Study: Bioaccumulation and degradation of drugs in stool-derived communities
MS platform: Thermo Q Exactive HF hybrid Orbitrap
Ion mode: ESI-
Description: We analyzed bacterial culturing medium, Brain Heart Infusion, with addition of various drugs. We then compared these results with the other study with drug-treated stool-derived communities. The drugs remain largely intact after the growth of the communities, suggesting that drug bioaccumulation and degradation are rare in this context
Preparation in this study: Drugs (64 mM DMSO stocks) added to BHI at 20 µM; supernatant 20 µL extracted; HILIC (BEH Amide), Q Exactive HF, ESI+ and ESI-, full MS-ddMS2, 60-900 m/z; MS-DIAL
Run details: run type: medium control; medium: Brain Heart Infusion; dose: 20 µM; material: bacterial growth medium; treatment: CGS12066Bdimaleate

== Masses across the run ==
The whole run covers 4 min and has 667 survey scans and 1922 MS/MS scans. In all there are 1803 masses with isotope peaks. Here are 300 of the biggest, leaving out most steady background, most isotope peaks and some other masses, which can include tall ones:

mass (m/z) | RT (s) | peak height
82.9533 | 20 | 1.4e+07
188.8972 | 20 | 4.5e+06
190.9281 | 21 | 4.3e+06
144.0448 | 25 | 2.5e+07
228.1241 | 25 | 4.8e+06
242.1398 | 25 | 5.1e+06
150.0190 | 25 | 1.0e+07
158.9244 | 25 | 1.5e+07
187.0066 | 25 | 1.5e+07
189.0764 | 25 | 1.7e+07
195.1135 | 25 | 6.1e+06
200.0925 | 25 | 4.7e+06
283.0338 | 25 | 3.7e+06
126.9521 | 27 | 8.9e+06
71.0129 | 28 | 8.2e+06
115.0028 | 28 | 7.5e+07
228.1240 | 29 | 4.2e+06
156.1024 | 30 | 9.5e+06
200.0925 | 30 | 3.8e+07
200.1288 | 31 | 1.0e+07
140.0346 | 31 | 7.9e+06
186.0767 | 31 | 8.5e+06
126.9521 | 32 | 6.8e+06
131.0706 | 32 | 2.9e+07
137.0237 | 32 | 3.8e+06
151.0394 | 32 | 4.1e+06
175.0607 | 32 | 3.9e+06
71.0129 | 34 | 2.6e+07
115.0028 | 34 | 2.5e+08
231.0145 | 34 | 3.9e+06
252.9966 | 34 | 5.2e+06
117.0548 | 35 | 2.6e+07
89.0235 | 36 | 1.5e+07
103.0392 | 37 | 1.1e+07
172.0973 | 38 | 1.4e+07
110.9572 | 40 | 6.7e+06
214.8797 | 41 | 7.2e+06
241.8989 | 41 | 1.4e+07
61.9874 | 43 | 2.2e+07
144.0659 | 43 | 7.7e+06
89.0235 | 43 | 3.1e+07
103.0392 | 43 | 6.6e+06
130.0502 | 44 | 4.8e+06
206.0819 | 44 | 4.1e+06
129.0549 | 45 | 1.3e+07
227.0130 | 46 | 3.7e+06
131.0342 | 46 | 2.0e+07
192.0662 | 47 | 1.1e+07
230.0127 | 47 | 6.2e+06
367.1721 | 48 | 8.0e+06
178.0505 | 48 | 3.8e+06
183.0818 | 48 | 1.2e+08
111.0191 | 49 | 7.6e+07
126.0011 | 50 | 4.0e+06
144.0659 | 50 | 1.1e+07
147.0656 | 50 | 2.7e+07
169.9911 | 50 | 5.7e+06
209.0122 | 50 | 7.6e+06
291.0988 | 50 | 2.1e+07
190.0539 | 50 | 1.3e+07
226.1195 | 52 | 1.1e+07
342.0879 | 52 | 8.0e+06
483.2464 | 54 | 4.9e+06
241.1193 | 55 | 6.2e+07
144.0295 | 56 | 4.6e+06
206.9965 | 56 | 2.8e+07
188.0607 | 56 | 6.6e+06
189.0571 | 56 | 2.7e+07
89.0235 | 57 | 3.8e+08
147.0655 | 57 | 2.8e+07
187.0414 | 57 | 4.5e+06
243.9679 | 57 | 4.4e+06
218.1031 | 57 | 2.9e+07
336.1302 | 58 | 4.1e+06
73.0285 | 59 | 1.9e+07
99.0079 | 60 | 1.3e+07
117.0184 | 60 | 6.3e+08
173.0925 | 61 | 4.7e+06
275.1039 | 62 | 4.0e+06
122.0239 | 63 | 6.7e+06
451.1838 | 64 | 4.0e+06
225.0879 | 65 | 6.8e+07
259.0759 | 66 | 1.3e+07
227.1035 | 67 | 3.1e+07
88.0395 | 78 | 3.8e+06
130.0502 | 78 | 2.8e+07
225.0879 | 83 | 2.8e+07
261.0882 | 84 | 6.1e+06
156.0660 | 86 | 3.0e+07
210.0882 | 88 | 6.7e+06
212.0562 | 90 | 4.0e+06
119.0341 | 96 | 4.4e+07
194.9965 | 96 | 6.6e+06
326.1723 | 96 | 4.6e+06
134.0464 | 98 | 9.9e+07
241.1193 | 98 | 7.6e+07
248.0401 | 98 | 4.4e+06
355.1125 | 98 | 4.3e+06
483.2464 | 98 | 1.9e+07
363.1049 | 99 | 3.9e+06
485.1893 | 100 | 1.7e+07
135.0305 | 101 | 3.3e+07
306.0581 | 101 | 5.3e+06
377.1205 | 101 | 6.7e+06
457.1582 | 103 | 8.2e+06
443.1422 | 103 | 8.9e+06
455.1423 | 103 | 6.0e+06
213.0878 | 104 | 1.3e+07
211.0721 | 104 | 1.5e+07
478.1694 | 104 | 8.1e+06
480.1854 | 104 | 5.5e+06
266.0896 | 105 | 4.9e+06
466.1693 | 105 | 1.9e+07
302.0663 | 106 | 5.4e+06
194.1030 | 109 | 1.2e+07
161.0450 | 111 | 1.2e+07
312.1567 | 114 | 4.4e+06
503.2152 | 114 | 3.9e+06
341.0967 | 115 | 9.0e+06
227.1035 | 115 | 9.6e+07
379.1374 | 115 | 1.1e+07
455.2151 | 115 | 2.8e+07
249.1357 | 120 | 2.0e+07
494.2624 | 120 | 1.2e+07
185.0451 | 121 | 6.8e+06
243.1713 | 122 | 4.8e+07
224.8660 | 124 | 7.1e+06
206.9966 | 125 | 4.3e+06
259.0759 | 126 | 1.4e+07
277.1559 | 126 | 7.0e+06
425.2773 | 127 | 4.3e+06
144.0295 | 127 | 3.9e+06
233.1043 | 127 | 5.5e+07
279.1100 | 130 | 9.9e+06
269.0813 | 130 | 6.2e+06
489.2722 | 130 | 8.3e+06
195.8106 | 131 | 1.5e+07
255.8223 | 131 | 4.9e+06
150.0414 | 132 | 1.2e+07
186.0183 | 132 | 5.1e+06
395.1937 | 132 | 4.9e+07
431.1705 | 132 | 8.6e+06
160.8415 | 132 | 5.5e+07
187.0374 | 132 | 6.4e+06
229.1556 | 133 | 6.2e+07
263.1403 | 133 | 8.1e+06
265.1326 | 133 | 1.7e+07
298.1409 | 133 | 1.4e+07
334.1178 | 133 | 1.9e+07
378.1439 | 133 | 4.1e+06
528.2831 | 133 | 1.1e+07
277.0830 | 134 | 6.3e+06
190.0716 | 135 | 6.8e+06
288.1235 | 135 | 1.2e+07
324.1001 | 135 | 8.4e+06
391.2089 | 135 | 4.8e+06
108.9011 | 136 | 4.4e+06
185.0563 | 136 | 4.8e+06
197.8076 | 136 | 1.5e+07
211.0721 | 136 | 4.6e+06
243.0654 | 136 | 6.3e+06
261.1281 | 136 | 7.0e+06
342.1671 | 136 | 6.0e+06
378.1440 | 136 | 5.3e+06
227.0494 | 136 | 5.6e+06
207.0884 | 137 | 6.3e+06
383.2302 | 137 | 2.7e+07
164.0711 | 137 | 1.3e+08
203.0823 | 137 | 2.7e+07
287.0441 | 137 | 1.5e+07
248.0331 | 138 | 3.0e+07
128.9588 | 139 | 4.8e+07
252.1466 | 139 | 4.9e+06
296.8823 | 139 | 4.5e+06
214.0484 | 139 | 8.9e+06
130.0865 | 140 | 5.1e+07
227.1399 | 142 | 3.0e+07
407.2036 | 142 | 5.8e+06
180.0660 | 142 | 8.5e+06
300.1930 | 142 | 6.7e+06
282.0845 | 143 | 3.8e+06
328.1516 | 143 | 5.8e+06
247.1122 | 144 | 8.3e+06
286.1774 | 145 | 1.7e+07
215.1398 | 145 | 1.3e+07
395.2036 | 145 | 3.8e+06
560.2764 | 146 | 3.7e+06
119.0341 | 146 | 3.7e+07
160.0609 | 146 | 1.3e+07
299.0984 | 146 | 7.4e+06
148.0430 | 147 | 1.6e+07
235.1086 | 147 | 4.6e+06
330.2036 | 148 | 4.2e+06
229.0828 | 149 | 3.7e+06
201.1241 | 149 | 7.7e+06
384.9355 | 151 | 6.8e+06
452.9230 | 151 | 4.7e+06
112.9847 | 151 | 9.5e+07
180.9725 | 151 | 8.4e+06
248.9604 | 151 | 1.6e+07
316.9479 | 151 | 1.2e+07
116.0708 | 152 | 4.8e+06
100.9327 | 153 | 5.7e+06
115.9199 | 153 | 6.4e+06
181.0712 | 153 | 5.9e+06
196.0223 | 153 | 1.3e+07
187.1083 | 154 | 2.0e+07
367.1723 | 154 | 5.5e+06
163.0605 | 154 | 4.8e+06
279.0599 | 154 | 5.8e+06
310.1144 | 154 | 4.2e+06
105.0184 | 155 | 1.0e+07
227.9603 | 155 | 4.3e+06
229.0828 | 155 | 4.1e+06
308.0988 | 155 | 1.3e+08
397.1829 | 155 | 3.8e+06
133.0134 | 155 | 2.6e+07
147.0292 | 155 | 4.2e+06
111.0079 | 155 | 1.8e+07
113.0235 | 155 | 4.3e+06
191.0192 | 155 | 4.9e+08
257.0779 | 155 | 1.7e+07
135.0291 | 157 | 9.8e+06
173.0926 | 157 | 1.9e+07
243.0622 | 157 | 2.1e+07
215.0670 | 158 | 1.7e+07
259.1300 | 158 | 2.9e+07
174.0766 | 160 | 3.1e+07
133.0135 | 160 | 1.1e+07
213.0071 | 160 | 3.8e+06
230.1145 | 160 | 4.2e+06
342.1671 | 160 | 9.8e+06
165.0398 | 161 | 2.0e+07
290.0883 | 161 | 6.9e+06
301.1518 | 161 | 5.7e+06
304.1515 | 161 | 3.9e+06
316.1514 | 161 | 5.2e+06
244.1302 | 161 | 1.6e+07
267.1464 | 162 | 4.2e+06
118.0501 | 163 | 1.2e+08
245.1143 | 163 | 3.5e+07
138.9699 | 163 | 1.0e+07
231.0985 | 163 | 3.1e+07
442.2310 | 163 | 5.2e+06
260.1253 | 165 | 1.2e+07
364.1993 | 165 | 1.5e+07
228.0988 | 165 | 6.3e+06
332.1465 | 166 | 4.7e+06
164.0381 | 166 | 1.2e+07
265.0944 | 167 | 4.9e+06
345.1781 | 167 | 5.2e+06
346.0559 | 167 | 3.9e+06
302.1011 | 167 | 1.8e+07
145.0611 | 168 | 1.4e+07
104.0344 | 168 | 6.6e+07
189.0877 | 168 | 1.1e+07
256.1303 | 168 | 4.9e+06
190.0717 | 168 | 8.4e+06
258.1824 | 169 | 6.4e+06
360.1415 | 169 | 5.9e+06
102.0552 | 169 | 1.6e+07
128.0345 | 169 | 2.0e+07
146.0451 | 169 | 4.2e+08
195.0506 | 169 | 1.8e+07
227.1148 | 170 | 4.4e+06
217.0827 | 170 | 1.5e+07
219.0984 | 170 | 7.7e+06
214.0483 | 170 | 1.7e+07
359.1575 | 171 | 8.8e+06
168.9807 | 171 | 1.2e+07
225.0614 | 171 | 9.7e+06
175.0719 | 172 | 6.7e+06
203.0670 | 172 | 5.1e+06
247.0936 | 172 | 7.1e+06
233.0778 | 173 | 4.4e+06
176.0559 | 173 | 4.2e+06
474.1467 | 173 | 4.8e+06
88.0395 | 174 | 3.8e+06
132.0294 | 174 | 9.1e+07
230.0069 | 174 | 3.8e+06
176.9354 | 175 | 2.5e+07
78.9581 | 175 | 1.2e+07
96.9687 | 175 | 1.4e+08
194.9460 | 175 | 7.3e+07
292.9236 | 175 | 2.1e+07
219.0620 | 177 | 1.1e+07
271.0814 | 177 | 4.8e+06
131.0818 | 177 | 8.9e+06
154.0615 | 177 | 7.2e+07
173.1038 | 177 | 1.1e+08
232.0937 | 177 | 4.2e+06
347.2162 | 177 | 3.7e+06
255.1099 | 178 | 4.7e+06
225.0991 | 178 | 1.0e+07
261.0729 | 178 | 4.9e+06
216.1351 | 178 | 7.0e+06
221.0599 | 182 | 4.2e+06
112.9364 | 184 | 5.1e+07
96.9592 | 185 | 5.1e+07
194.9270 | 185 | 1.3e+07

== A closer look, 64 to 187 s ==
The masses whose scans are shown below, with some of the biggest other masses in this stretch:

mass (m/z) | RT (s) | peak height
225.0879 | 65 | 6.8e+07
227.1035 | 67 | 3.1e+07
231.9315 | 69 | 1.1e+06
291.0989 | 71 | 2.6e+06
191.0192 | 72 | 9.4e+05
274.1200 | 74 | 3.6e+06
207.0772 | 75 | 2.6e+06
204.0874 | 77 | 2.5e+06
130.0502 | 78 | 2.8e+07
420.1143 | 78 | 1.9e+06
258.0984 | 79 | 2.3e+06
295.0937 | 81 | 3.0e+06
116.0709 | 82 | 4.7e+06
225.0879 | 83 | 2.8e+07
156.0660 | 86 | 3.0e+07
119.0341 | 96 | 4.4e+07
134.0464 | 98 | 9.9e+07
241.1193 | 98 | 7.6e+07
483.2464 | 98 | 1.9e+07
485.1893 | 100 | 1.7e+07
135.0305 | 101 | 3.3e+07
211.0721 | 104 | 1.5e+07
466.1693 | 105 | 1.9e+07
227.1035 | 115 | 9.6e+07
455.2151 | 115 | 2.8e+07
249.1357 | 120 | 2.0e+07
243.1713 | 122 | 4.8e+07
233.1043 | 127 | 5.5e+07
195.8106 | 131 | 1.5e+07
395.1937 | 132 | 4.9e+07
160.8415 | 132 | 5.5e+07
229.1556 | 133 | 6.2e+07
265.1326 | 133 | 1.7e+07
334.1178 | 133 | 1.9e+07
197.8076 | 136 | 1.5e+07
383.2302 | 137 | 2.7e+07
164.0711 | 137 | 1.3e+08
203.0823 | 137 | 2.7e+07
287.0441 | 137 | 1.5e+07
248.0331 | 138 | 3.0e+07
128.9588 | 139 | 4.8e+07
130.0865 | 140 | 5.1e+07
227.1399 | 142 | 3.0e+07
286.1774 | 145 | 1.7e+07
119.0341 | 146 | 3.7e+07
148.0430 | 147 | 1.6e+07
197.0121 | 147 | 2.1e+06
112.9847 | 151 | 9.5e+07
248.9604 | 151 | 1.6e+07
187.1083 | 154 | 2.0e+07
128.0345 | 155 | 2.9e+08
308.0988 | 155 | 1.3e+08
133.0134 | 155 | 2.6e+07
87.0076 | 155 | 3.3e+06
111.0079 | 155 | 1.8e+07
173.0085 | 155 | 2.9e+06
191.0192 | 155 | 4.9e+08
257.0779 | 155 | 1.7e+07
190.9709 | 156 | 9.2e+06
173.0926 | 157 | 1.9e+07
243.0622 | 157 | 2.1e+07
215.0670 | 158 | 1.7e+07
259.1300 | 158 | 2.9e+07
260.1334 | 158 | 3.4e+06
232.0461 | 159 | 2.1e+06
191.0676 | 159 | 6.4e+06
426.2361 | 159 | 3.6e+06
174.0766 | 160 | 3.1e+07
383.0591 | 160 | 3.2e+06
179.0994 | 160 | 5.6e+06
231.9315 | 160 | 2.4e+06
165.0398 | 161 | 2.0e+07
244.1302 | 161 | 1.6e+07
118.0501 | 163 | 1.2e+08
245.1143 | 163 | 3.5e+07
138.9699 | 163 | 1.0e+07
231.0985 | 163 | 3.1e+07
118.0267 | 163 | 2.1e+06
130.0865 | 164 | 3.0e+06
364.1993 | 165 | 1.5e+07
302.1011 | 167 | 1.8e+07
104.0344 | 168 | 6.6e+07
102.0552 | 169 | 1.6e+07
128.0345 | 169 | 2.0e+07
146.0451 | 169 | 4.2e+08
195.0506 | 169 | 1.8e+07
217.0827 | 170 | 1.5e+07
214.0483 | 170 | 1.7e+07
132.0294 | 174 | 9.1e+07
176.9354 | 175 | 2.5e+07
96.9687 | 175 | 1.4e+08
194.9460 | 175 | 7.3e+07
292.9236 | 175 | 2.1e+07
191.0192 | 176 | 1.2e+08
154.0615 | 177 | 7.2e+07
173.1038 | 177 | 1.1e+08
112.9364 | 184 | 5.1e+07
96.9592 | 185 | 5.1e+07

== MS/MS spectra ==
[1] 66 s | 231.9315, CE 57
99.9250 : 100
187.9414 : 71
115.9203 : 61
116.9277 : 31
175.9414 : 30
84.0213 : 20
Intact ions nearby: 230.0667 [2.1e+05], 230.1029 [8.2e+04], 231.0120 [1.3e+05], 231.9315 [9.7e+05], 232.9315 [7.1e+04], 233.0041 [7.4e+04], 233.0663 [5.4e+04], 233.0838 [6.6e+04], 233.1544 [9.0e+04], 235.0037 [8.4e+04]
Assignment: Reads as inorganic or metal-containing ion. Estimated probability 0.80.

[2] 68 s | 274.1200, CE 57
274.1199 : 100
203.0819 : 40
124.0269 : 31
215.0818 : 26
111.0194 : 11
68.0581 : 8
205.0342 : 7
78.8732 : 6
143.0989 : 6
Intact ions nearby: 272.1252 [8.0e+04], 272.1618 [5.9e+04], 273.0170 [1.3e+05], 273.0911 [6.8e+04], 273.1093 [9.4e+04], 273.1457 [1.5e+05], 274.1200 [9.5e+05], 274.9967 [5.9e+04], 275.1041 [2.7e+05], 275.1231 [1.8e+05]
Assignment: [M-H]- of C14H17N3O3; a weak lead is Cyclo(S-Phe-S-Gln), NC(=O)CCC1NC(=O)C(Cc2ccccc2)NC1=O or something close to it. Estimated probability 0.69. Likely class: Carboxylic acids and derivatives.
Fragment ions:
  274.1199 precursor
  215.0818 C12H11N2O2-
  203.0819 C11H11N2O2-
  111.0194 C4H3N2O2-

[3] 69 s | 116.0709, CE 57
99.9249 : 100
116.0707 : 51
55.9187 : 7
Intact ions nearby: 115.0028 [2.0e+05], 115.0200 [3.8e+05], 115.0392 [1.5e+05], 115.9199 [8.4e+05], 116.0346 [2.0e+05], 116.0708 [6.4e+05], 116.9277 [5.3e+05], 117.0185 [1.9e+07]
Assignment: Ion formula C5H10NO2-; adduct and structure open. A better scan would help confirm this. The spectrum may be mixed.

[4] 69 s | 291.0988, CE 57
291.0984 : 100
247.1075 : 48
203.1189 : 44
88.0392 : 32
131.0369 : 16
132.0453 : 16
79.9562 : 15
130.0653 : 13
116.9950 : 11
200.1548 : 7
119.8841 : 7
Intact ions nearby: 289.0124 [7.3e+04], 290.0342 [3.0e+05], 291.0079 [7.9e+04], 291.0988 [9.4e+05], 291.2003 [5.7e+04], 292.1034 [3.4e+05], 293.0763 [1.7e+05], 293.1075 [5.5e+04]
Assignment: Best ion formula, uncertain: C14H15N2O5-. Estimated probability 0.56.
Fragment ions:
  291.0984 precursor
  247.1075 C13H15N2O3-
  203.1189 C12H15N2O-
  132.0453 C8H6NO-
  130.0653 C9H8N-
  116.9950 C2HN2O4-
  88.0392 C3H6NO2-

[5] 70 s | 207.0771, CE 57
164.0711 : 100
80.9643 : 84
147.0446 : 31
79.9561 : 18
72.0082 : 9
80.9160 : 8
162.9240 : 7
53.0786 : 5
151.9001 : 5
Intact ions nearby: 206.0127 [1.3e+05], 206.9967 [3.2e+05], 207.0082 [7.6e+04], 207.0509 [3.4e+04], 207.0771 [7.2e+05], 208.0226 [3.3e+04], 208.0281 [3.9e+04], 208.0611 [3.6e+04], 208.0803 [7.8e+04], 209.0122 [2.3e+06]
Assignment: Likely N-carbamoylphenylalanine, NC(=O)NC(Cc1ccccc1)C(=O)O (C10H12N2O3, [M-H]-). Estimated probability 0.76. Likely class: Carboxylic acids and derivatives.
Fragment ions:
  164.0711 C9H10NO2-
  147.0446 C9H7O2- (*C(Cc1ccccc1)C(=O)O)
  72.0082 C2H2NO2-
Possible structures for C10H12N2O3 [M-H]- (probability):
  76% N-carbamoylphenylalanine, NC(=O)NC(Cc1ccccc1)C(=O)O
  24% something else

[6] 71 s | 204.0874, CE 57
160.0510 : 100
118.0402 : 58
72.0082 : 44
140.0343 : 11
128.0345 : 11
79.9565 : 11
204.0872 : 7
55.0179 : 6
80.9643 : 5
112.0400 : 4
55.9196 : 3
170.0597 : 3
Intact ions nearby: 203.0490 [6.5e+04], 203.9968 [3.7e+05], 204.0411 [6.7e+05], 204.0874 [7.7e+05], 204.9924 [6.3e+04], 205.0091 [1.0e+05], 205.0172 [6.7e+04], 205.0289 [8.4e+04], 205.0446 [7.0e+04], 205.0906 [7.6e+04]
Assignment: Ion formula C8H14NO5-; adduct and structure open. Some main peaks are unassigned, so the spectrum may be mixed. The spectrum may be mixed.

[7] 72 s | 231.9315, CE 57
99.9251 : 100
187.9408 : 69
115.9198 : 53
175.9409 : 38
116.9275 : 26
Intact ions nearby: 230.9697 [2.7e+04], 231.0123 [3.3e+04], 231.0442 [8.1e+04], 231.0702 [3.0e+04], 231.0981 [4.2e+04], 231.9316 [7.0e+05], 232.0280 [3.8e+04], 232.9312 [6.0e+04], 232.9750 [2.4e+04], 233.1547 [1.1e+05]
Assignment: Reads as inorganic or metal-containing ion. Estimated probability 0.65.

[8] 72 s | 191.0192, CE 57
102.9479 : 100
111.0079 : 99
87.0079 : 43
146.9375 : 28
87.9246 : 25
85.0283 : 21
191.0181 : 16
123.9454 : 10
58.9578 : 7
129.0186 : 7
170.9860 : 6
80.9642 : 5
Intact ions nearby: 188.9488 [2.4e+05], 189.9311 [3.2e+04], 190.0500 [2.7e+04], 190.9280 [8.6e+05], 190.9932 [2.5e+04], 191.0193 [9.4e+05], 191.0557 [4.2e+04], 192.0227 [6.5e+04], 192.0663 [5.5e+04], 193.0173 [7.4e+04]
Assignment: Best structure, with high confidence: Citric acid, O=C(O)CC(O)(CC(=O)O)C(=O)O (C6H8O7, [M-H]-). Estimated probability 0.93. Likely class: Carboxylic acids and derivatives. The spectrum may be mixed.
Fragment ions:
  191.0181 precursor
  129.0186 C5H5O4-
  111.0079 C5H3O3-
  87.0079 C3H3O3-
  85.0283 C4H5O2-
Possible structures for C6H8O7 [M-H]- (probability):
  93% Citric acid, O=C(O)CC(O)(CC(=O)O)C(=O)O
  7% something else

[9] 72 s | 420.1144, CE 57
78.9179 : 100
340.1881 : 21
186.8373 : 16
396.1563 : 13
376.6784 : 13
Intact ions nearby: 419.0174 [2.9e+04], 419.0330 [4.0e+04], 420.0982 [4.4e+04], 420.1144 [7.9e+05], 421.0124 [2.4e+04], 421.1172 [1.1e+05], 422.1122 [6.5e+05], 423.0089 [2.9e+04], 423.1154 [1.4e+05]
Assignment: Best ion formula, uncertain: C17H23BrN7O-. A better scan would help confirm this. Estimated probability 0.80.
Fragment ions:
  340.1881 C17H22N7O-
  78.9179 Br-

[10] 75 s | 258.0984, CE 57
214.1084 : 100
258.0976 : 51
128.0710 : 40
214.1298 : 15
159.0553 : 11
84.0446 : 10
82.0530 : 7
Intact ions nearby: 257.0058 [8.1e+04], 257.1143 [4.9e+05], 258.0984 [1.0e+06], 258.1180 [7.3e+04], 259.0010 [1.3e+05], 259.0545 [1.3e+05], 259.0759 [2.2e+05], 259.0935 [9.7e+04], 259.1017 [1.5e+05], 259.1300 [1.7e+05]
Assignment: Best ion formula, uncertain: C11H16NO6-. Estimated probability 0.52.
Fragment ions:
  258.0976 precursor
  214.1084 C10H16NO4-
  128.0710 C6H10NO2-
  84.0446 C4H6NO-
Possible structures for C11H17NO6 [M-H]- (probability):
  5% 2-(oxane-2-carbonylamino)pentanedioic acid, O=C(O)CCC(NC(=O)C1CCCCO1)C(=O)O
  4% O=C(O)CCC(C(=O)O)N1CCCCC1C(=O)O (in silico)
  4% 2-[(2-methyloxolane-2-carbonyl)amino]pentanedioic acid, CC1(C(=O)NC(CCC(=O)O)C(=O)O)CCCO1
  87% something else

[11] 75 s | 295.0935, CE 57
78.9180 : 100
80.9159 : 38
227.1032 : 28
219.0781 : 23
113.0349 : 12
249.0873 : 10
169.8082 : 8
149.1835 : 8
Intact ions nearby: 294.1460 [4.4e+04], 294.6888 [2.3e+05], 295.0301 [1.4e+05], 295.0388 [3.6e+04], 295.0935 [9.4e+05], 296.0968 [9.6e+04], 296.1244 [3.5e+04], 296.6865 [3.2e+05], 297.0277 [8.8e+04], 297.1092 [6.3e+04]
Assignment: Best ion formula, uncertain: C13H15N2O6-. Some main peaks are unassigned, so the spectrum may be mixed.

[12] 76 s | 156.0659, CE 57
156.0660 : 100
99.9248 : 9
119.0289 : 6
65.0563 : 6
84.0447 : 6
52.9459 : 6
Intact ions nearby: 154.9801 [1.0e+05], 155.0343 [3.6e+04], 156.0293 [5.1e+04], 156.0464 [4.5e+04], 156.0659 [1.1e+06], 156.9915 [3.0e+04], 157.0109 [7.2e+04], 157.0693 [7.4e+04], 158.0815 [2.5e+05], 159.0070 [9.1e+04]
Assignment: Best ion formula, uncertain: C7H10NO3-. A better scan would help confirm this.

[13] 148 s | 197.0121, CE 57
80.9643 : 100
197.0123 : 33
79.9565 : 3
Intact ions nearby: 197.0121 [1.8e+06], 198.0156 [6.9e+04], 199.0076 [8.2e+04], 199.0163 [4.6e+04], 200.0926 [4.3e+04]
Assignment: Ion C5H9O6S-, likely [M-H]- of C5H10O6S; structure open. Estimated probability 0.89.
Fragment ions:
  197.0123 precursor
  80.9643 HO3S-

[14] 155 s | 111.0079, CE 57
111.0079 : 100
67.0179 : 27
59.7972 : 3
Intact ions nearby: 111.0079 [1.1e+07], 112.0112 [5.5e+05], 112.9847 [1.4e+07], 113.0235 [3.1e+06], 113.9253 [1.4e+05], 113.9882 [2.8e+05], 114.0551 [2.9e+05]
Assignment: Ion C5H3O3-, likely [M-H]- of C5H4O3; structure open. A better scan would help confirm this. Estimated probability 0.85.
Fragment ions:
  111.0079 precursor
  67.0179 C4H3O-
Possible structures for C5H4O3 [M-H]- (probability):
  32% 3-Furoic acid, O=C(O)c1ccoc1
  5% 5-oxo-2H-furan-3-carbaldehyde, O=CC1=CC(=O)OC1
  4% 2-Furoic acid, O=C(O)c1ccco1
  59% something else

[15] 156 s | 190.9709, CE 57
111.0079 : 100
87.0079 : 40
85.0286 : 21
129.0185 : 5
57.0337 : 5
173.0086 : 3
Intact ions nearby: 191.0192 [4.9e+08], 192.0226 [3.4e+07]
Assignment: Unassigned. The spectrum may be mixed.

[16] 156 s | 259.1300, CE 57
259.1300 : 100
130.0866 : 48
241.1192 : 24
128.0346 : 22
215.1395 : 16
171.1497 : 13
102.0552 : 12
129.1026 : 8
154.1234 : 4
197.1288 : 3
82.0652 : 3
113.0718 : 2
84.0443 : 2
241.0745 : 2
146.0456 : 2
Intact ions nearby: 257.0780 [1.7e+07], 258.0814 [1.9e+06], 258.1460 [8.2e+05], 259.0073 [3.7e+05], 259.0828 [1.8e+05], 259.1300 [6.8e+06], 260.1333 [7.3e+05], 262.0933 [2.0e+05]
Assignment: [M-H]- of C11H20N2O5; a weak lead is Leu-Glu, CC(C)CC(N)C(=O)NC(CCC(=O)O)C(=O)O or something close to it. Estimated probability 0.69.
Fragment ions:
  259.1300 precursor
  241.1192 C11H17N2O4-
  215.1395 C10H19N2O3-
  197.1288 C10H17N2O2-
  171.1497 C9H19N2O-
  154.1234 C9H16NO-
  130.0866 C6H12NO2-
  129.1026 C6H13N2O-
  128.0346 C5H6NO3-
  113.0718 C5H9N2O-
  102.0552 C4H8NO2-
  84.0443 C4H6NO-
  82.0652 C5H8N-
Possible structures for C11H20N2O5 [M-H]- (probability):
  10% Leu-Glu, CC(C)CC(N)C(=O)NC(CCC(=O)O)C(=O)O
  7% Isoleucylglutamate, CCC(C)C(N)C(=O)NC(CCC(=O)O)C(=O)O
  83% something else

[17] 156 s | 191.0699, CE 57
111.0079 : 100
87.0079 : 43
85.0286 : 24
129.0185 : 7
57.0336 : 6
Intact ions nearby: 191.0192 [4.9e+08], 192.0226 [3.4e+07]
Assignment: Candidate ion formulas, none certain: C11H11O3-, score 0.78. The first would be C11H12O3 as [M-H]-. If C11H11O3-: peaks explained: 111.0079 C5H3O3-, 87.0079 C3H3O3-, 85.0286 C4H5O2-, 57.0336 C3H5O-. The spectrum may be mixed.

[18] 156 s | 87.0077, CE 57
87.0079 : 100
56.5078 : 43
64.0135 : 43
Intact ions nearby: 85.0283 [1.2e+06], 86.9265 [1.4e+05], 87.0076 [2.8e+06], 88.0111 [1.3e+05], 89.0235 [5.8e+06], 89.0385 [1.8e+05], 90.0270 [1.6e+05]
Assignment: Ion formula C3H3O3-; adduct and structure open. Another ion of the same compound would help confirm this.

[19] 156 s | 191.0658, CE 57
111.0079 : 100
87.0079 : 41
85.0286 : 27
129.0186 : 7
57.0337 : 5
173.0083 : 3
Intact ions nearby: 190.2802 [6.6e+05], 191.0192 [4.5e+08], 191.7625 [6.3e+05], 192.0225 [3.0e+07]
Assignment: Best ion formula, uncertain: C6H11N2O5-. Estimated probability 0.80. The spectrum may be mixed.
Fragment ions:
  129.0186 C5H5O4-
  111.0079 C5H3O3-
  87.0079 C3H3O3-
  85.0286 C4H5O2-
  57.0337 C3H5O-

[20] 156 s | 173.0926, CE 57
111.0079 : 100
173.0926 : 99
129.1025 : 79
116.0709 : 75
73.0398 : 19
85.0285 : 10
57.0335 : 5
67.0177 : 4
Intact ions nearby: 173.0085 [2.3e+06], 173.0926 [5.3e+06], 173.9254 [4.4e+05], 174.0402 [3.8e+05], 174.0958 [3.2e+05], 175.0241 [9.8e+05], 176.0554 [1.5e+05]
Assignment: [M-H]- of C7H14N2O3; a weak lead is Gly-Val, CC(C)C(NC(=O)CN)C(=O)O or something close to it. Estimated probability 0.69. Likely class: Carboxylic acids and derivatives.
Fragment ions:
  173.0926 precursor
  129.1025 C6H13N2O-
  116.0709 C5H10NO2-
  85.0285 C4H5O2-
  73.0398 C2H5N2O-
  67.0177 C4H3O-
  57.0335 C3H5O-

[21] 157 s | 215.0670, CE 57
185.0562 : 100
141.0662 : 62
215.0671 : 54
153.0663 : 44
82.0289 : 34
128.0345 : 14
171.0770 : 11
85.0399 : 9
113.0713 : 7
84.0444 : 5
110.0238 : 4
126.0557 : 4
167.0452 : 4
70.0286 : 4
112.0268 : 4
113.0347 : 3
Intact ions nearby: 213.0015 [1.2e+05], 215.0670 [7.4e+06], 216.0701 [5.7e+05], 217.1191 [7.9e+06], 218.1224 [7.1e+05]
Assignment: [M-H]- of C8H12N2O5; probably O=C1CCC(C(=O)NC(CO)C(=O)O)N1 or a near isomer. Estimated probability 0.72.
Fragment ions:
  215.0671 precursor
  185.0562 C7H9N2O4-
  171.0770 C7H11N2O3-
  153.0663 C7H9N2O2-
  141.0662 C6H9N2O2-
  128.0345 C5H6NO3-
  113.0713 C5H9N2O-
  110.0238 C5H4NO2-
  85.0399 C3H5N2O-
  84.0444 C4H6NO-
  82.0289 C4H4NO-

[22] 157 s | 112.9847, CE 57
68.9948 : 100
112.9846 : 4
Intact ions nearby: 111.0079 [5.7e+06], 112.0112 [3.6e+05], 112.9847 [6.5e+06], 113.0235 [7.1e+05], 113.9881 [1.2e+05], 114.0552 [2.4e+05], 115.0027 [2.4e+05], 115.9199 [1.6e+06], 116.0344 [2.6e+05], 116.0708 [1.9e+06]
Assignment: Likely Trifluoroacetic acid, O=C(O)C(F)(F)F (C2HF3O2, [M-H]-). A better scan would help confirm this. Estimated probability 0.76.
Fragment ions:
  112.9846 precursor
  68.9948 CF3-
Possible structures for C2HF3O2 [M-H]- (probability):
  76% Trifluoroacetic acid, O=C(O)C(F)(F)F
  24% something else

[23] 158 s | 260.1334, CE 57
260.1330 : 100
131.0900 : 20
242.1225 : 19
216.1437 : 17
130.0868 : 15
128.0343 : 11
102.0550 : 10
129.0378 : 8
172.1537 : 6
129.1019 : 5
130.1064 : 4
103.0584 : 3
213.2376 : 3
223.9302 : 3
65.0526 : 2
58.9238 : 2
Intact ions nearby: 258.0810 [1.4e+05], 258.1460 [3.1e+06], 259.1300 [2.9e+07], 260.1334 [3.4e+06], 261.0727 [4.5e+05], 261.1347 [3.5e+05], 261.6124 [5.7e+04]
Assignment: Ion formula C11H19N2O5-; adduct and structure open. The selected precursor is its M+1 isotope peak.

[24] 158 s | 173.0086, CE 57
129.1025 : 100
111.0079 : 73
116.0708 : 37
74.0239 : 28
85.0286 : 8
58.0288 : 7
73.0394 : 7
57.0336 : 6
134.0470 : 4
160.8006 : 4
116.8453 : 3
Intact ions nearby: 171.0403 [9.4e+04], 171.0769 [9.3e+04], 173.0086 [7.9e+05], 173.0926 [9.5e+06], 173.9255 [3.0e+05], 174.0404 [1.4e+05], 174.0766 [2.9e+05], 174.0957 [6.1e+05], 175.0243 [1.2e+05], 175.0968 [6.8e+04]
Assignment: Ion C6H5O6-, likely [M-H]- of C6H6O6; structure open. The spectrum may be mixed.

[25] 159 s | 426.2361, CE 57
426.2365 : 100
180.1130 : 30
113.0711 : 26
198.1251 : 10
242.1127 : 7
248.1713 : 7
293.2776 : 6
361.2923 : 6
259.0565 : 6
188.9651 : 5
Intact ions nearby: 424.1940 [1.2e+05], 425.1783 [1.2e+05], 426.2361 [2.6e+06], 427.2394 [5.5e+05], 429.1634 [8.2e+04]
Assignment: No confident match or formula.

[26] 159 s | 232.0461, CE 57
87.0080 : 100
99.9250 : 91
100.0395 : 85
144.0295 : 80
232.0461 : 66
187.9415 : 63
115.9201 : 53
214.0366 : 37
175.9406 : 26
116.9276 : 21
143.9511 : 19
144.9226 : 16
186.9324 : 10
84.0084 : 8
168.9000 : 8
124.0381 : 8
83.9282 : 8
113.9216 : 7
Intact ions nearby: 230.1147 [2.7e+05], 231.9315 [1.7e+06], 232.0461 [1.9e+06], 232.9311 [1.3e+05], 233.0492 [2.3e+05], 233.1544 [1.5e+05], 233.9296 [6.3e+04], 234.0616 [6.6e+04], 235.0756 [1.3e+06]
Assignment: Ion C8H10NO7-, likely [M-H]- of C8H11NO7; structure open.

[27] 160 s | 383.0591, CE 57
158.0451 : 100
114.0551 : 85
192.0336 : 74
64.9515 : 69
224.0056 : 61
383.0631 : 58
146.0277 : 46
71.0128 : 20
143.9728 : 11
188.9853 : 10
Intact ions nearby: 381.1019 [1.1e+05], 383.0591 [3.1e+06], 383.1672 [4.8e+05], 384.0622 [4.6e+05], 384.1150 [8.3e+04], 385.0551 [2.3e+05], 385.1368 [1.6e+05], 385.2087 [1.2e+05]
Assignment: Candidate ion formulas, none certain: C12H19N2O8S2-, score 0.34. Small ions: 71.0128 C3H3O2-.

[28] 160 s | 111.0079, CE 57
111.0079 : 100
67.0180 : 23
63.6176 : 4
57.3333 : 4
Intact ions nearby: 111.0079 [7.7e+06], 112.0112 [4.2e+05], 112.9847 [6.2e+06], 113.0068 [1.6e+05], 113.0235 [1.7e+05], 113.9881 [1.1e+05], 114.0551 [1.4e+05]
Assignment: Ion C5H3O3-, likely [M-H]- of C5H4O3; structure open. A better scan would help confirm this. Estimated probability 0.92.
Fragment ions:
  111.0079 precursor
  67.0180 C4H3O-
Possible structures for C5H4O3 [M-H]- (probability):
  8% Citraconic anhydride, CC1=CC(=O)OC1=O
  5% 2-Furoic acid, O=C(O)c1ccco1
  4% 4-hydroxy-5-methylidenefuran-2-one, C=C1OC(=O)C=C1O
  3% 3-Furoic acid, O=C(O)c1ccoc1
  80% something else

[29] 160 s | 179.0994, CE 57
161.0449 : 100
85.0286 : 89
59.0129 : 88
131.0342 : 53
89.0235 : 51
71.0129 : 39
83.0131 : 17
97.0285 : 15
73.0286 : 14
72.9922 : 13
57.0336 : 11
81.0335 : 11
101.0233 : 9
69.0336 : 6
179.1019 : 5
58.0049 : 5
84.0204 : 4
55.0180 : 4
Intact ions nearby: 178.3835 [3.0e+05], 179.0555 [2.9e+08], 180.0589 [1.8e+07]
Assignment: Unassigned. The spectrum may be mixed.

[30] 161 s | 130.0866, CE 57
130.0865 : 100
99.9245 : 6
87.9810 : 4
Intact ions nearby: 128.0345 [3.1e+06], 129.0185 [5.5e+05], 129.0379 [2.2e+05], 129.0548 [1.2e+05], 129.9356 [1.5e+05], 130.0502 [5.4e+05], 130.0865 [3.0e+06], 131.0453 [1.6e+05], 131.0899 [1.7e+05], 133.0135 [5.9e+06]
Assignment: Best ion formula, uncertain: C6H12NO2-. A better scan would help confirm this.

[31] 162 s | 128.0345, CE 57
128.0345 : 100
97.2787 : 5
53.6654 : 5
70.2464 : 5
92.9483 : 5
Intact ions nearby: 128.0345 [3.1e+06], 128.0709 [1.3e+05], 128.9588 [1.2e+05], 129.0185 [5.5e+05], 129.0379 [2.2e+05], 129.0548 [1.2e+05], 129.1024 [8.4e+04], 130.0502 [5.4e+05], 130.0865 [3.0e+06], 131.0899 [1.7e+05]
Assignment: Ion formula C5H6NO3-; adduct and structure open. A better scan would help confirm this.

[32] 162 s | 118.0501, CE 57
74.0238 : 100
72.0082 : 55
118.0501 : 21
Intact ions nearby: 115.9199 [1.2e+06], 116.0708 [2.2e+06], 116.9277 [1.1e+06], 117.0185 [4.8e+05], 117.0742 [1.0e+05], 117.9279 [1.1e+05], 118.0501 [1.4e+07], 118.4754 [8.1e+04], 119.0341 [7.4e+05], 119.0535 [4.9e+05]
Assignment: Best structure, with high confidence: threonine, CC(O)C(N)C(=O)O (C4H9NO3, [M-H]-). Estimated probability 0.93. Likely class: Carboxylic acids and derivatives.
Fragment ions:
  118.0501 precursor
  74.0238 C2H4NO2- glycinate
  72.0082 C2H2NO2-
Possible structures for C4H9NO3 [M-H]- (probability):
  93% threonine, CC(O)C(N)C(=O)O
  7% something else

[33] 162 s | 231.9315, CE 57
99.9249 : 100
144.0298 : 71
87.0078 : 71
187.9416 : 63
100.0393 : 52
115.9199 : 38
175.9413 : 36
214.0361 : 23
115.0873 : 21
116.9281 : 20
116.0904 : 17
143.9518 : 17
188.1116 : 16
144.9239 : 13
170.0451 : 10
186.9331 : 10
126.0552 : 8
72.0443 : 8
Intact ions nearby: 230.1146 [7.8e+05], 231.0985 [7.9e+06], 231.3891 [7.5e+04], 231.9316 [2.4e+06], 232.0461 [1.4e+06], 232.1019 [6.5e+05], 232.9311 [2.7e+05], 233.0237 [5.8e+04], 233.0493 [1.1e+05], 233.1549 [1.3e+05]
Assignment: Reads as inorganic or metal-containing ion. A better scan would help confirm this. Estimated probability 0.78.

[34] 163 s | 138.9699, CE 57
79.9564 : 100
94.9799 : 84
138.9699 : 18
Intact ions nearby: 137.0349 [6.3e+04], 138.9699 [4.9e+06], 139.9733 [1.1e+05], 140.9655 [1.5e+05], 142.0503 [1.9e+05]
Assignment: Likely Sulfoacetic acid, O=C(O)CS(=O)(=O)O (C2H4O5S, [M-H]-). Estimated probability 0.80.
Fragment ions:
  138.9699 precursor
  94.9799 CH3O3S-
Possible structures for C2H4O5S [M-H]- (probability):
  80% Sulfoacetic acid, O=C(O)CS(=O)(=O)O
  20% something else

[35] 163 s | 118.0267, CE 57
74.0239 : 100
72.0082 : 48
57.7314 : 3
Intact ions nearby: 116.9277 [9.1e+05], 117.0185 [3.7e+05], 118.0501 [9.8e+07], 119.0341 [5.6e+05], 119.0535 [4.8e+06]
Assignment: Best ion formula, uncertain: C2H4N3O3-. A better scan would help confirm this. The spectrum may be mixed.

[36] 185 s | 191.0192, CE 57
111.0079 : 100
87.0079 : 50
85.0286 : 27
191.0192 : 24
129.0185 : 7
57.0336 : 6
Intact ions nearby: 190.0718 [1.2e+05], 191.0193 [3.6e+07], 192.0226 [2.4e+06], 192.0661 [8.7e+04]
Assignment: Putatively Citric acid (C6H8O7, [M-H]-): O=C(O)CC(O)(CC(=O)O)C(=O)O. Belongs to Organic acids and derivatives / Carboxylic acids and derivatives.
Fragment ions:
  191.0192 precursor
  129.0185 C5H5O4-
  111.0079 C5H3O3-
  87.0079 C3H3O3-
  85.0286 C4H5O2-
  57.0336 C3H5O-

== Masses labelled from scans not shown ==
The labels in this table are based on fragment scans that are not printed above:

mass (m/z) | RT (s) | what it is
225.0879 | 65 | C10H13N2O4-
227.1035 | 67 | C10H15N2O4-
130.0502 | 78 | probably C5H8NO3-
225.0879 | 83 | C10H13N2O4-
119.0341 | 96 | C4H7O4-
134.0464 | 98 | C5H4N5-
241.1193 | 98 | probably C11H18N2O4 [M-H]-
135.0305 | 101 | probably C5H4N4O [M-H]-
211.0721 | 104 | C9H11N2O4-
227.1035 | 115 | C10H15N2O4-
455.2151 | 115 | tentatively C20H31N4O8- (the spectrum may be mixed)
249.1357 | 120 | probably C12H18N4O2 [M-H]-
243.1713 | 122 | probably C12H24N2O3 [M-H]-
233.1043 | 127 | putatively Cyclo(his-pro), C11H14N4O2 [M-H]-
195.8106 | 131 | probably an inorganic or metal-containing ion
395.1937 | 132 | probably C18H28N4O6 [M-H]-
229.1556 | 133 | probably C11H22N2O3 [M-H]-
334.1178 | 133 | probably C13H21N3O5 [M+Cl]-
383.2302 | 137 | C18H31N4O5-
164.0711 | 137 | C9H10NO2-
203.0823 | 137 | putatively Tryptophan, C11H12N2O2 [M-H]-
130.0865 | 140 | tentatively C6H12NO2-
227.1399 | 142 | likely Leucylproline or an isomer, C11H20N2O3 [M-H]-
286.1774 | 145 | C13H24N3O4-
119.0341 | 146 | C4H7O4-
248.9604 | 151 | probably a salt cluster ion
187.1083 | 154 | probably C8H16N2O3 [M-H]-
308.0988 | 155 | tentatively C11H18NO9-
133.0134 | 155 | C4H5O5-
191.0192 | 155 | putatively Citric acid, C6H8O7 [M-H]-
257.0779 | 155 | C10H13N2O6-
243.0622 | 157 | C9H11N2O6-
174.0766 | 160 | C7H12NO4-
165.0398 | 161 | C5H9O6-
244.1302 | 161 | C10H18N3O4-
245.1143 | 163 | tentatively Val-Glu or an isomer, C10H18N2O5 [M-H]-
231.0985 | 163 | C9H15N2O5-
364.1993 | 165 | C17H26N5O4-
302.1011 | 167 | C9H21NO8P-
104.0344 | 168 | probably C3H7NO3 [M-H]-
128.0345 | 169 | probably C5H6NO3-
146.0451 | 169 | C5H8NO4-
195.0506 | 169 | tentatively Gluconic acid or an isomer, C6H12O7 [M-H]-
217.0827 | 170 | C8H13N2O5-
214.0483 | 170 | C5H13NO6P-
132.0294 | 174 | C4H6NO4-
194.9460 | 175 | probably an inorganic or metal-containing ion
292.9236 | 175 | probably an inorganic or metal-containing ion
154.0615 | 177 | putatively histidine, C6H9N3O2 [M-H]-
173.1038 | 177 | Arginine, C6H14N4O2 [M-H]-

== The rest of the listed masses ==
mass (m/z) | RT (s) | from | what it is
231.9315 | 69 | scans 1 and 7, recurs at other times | probably an inorganic or metal-containing ion (perhaps background, or a peak's tail)
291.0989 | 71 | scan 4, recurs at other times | tentatively C14H15N2O5- (perhaps background, or a peak's tail)
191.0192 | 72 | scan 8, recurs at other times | Citric acid, C6H8O7 [M-H]- (the spectrum may be mixed) (perhaps background, or a peak's tail)
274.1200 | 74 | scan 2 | tentatively Cyclo(S-Phe-S-Gln) or an isomer, C14H17N3O3 [M-H]-
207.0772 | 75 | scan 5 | likely N-carbamoylphenylalanine, C10H12N2O3 [M-H]-
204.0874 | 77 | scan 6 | probably C8H14NO5- (the spectrum may be mixed)
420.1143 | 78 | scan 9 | tentatively C17H23BrN7O-
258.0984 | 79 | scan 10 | tentatively C11H16NO6-
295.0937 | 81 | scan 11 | tentatively C13H15N2O6- (the spectrum may be mixed)
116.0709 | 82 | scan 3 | probably C5H10NO2- (the spectrum may be mixed)
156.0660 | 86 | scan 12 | tentatively C7H10NO3-
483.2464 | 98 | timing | probably [2M-H]- of the molecule that gives 241.1193 (C11H18N2O4)
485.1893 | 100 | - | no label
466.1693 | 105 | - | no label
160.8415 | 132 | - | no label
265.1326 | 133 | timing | probably [M+Cl]- of the molecule that gives 229.1556 (C11H22N2O3)
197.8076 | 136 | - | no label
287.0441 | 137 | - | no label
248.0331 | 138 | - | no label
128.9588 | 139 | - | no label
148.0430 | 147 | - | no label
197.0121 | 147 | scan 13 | probably C5H10O6S [M-H]-
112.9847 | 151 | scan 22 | likely Trifluoroacetic acid, C2HF3O2 [M-H]-, usually a lab contaminant
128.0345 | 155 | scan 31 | probably C5H6NO3-
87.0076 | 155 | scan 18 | probably C3H3O3-
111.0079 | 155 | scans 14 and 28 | probably C5H4O3 [M-H]-
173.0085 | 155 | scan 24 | probably C6H6O6 [M-H]- (the spectrum may be mixed)
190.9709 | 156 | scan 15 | no label
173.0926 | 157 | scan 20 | tentatively Gly-Val or an isomer, C7H14N2O3 [M-H]-
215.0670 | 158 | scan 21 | likely O=C1CCC(C(=O)NC(CO)C(=O)O)N1 or an isomer, C8H12N2O5 [M-H]-
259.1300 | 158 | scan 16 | tentatively Leu-Glu or an isomer, C11H20N2O5 [M-H]-
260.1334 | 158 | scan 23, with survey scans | probably an isotope peak of 259.1300
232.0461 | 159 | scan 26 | probably C8H11NO7 [M-H]-
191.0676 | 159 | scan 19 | tentatively C6H11N2O5- (the spectrum may be mixed)
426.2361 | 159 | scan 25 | no label
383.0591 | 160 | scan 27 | no label
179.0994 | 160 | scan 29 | no label
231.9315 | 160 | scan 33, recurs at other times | probably an inorganic or metal-containing ion (perhaps background, or a peak's tail)
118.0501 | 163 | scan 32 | threonine, C4H9NO3 [M-H]-
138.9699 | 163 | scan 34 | likely Sulfoacetic acid, C2H4O5S [M-H]-
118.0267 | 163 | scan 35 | tentatively C2H4N3O3- (the spectrum may be mixed)
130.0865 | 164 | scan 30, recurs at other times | tentatively C6H12NO2- (perhaps background, or a peak's tail)
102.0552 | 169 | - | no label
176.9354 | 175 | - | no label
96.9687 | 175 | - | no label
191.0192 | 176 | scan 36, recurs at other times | putatively Citric acid, C6H8O7 [M-H]- (perhaps background, or a peak's tail)
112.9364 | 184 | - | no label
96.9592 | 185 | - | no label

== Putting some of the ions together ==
- At 98 s, 2 masses probably come from one molecule, C11H18N2O4: 241.1193 [M-H]- and 483.2464 [2M-H]-.
- At 133 s, 2 masses probably come from one molecule, C11H22N2O3: 229.1556 [M-H]- and 265.1326 [M+Cl]-.